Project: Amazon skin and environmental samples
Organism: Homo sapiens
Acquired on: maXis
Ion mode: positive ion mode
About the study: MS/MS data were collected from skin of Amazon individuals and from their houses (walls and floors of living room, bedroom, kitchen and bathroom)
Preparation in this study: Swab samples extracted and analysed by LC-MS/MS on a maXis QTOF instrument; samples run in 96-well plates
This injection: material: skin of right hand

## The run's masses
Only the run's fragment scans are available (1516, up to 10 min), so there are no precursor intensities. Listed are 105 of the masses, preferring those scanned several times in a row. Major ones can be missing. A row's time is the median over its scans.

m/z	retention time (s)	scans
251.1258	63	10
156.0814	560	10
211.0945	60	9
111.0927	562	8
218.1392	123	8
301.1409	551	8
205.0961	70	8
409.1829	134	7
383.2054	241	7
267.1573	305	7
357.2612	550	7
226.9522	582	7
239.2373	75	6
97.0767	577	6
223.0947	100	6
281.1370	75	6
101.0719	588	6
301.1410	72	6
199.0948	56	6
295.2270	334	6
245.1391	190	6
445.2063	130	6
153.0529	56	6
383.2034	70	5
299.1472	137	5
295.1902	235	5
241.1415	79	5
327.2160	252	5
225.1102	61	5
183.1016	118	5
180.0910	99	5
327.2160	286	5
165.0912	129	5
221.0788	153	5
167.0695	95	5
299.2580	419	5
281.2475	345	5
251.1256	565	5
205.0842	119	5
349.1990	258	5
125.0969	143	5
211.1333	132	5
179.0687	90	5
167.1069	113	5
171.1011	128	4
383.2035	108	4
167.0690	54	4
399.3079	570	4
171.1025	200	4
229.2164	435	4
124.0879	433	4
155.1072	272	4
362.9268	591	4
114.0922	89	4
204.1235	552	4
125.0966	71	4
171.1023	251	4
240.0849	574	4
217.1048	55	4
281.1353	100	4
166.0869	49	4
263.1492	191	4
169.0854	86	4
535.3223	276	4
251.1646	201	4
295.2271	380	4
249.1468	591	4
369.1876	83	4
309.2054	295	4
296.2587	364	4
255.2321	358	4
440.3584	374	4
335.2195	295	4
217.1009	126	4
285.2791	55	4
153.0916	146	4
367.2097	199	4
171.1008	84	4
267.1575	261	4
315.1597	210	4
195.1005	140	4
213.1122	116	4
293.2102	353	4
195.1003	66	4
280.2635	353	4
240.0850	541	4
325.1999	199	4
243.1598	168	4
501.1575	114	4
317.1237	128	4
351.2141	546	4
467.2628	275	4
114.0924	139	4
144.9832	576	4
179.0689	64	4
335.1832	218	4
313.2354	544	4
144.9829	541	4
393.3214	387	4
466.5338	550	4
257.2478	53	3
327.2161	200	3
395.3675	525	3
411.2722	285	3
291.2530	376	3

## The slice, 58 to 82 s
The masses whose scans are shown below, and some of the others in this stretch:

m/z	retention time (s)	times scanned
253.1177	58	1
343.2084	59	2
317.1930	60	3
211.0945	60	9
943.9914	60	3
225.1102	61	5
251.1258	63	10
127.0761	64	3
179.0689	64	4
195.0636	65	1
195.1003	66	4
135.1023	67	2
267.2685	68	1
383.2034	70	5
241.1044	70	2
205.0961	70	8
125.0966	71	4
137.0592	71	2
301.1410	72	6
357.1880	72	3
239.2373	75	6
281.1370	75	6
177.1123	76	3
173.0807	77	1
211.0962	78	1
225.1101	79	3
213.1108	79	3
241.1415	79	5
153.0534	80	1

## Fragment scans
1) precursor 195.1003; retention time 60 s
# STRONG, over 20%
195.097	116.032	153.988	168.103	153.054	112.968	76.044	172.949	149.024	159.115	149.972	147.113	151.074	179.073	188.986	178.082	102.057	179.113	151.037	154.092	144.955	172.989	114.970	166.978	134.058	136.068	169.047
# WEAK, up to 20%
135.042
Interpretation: Neutral losses: C3H6 to 153.054. Formula: undetermined. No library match.

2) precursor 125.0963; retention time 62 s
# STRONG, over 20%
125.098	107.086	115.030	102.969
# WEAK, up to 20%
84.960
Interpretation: Likely formula C8H12O ([M+H]+, ion C8H13O+).

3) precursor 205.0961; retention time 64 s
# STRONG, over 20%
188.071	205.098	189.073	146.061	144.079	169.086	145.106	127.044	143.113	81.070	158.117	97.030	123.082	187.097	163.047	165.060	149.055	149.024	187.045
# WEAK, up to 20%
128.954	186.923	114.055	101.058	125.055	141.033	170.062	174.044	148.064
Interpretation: Ion formula probably C11H13N2O2+. This scan alone may not settle the call. Much of the strong signal is not assigned to this ion.

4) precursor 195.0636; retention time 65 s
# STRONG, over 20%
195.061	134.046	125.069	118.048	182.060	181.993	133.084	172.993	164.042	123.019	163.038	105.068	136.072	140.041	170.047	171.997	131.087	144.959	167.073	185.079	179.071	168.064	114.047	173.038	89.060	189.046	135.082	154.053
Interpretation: Ion formula probably C8H12NaO4+. This ion alone may not settle the call. Much of the strong signal is not assigned to this ion.

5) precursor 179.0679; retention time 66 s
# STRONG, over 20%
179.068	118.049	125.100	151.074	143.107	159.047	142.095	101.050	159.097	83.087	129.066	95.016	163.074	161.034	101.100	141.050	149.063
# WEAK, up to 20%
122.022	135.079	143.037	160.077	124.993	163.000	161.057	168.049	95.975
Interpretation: Ion formula probably C8H12NaO3+. This ion alone may not settle the call. Much of the strong signal is not assigned to this ion.

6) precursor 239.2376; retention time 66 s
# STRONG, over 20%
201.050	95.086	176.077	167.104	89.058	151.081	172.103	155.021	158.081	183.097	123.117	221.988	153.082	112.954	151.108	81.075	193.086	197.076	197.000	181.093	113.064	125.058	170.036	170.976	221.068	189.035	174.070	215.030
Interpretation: Ion formula probably C16H31O+. Much of the strong signal is not assigned to this ion.

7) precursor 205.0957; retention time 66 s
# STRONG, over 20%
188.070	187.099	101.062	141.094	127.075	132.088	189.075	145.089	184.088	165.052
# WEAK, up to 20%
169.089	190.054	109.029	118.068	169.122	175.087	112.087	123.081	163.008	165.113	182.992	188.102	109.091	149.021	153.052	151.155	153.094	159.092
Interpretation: By mass alone: 123.081 C8H11O+, 109.029 C6H5O2+. Formula: undetermined. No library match.

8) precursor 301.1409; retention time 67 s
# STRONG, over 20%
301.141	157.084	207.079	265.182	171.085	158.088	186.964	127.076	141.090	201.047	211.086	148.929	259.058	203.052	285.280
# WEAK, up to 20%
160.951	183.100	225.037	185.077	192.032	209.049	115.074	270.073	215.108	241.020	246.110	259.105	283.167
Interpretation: Ion formula probably C16H22NaO4+. Much of the strong signal is not assigned to this ion.

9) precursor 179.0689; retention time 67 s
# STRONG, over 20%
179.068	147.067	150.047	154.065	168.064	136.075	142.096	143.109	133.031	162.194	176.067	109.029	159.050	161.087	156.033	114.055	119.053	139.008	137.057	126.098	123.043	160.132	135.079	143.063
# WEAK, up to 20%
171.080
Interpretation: Ion formula probably C8H12NaO3+. This ion alone may not settle the call. Much of the strong signal is not assigned to this ion.

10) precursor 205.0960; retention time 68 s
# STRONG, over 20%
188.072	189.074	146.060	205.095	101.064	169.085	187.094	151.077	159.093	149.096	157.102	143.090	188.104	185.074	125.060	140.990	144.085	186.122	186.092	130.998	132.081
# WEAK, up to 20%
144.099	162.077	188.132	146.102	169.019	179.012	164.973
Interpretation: Ion formula C11H13N2O2+; adduct and structure open. This scan alone may not settle the call. Much of the strong signal is not assigned to this ion.

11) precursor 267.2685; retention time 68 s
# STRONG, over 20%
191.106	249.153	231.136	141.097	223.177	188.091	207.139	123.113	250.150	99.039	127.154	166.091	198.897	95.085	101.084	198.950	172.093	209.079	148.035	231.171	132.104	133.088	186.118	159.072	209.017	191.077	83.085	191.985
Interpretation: Ion formula probably C18H35O+. Much of the strong signal is not assigned to this ion.

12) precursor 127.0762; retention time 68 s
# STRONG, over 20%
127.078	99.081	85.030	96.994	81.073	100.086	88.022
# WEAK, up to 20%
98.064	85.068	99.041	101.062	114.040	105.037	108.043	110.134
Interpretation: Neutral losses: CO to 99.081, C3H6 to 85.030. By mass alone: 99.081 C6H11O+. Formula: undetermined. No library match.

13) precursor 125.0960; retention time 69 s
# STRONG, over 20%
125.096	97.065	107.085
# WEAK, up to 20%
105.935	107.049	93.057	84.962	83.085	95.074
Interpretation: Likely formula C8H12O ([M+H]+, ion C8H13O+).
Structure candidates for C8H12O [M+H]+, most likely first:
1,5-Octadien-3-one, C=CC(=O)CC=CCC: 25%
1-(2-methylcyclopent-2-en-1-yl)ethanone, CC(=O)C1CCC=C1C: 6%
1-(5-methylcyclopent-2-en-1-yl)ethanone, CC(=O)C1C=CCC1C: 4%
2-butylfuran, CCCCc1ccco1: 3%
not listed: 62%
Assigned peaks:
83.085 C6H11+ (C2H2O lost)
97.065 C6H9O+ (C2H4 lost)
107.085 C8H11+ (H2O lost)
125.096 C8H13O+ precursor

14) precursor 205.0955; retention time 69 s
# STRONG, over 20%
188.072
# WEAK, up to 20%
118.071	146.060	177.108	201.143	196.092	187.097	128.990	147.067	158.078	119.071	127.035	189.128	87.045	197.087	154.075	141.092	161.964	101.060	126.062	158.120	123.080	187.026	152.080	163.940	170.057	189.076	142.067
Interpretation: By mass alone: 141.092 C8H13O2+. Formula: undetermined. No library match.

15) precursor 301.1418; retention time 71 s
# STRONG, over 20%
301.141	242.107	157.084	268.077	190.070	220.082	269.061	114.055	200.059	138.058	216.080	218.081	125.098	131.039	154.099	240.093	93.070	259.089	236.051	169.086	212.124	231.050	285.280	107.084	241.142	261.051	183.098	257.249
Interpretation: Ion formula probably C16H22NaO4+. This scan alone may not settle the call. Much of the strong signal is not assigned to this ion.

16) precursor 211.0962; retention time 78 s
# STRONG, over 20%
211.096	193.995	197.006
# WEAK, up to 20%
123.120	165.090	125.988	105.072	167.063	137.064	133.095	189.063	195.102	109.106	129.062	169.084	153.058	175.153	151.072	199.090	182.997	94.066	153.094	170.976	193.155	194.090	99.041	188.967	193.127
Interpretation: Ion formula probably C11H15O4+. This scan alone may not settle the call. Much of the strong signal is not assigned to this ion.

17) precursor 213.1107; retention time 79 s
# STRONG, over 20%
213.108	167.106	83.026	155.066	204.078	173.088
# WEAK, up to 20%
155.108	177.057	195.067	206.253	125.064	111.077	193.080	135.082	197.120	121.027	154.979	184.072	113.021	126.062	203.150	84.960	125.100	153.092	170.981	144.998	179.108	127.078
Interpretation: Neutral losses: CH2O2 to 167.106. Formula: undetermined. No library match.

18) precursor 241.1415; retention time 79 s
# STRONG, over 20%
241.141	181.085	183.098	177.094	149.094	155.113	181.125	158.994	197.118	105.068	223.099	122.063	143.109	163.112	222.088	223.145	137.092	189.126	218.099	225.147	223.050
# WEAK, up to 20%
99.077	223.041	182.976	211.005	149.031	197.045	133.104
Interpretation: Ion formula probably C11H22NaO4+.

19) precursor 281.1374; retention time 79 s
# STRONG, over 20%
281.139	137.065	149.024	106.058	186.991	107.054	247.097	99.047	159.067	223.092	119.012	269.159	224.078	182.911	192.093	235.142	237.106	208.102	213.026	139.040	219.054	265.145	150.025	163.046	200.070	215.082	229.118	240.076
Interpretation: Ion formula probably C15H21O5+. This spectrum alone may not be enough to confirm it. Much of the strong signal is not assigned to this ion.

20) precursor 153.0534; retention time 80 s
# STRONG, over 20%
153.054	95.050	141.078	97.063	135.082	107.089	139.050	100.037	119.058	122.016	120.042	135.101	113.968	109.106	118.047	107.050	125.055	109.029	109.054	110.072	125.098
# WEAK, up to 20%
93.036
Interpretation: Ion formula probably C6H10NaO3+. This scan alone may not settle the call. Much of the strong signal is not assigned to this ion.

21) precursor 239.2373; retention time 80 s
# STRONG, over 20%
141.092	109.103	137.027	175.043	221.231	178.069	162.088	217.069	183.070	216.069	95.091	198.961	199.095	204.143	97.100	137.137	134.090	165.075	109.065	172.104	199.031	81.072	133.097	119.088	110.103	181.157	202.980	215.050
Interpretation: Ion formula probably C16H31O+. Much of the strong signal is not assigned to this ion.

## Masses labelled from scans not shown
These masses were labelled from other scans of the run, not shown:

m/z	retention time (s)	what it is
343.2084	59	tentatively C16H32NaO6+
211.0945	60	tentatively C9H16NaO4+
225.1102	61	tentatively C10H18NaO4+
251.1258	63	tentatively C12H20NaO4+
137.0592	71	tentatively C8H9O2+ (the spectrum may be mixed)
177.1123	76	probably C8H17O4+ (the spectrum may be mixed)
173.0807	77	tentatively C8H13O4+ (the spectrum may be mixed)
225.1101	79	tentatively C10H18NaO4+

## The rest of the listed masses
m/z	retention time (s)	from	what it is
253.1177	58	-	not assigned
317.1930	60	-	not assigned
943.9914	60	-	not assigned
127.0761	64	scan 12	not assigned
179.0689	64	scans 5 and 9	tentatively C8H12NaO3+ (the spectrum may be mixed)
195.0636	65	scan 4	tentatively C8H12NaO4+ (the spectrum may be mixed)
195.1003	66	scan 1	not assigned
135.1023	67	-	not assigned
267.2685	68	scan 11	tentatively C18H35O+ (the spectrum may be mixed)
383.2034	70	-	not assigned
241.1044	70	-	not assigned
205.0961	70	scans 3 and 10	tentatively C11H13N2O2+ (the spectrum may be mixed)
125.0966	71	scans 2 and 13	probably C8H12O [M+H]+
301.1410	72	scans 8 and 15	tentatively C16H22NaO4+ (the spectrum may be mixed)
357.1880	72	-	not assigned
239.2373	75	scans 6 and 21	tentatively C16H31O+ (the spectrum may be mixed)
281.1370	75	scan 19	tentatively C15H21O5+ (the spectrum may be mixed)
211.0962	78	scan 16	tentatively C11H15O4+ (the spectrum may be mixed)
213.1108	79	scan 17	not assigned
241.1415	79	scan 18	tentatively C11H22NaO4+
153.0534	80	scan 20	tentatively C6H10NaO3+ (the spectrum may be mixed)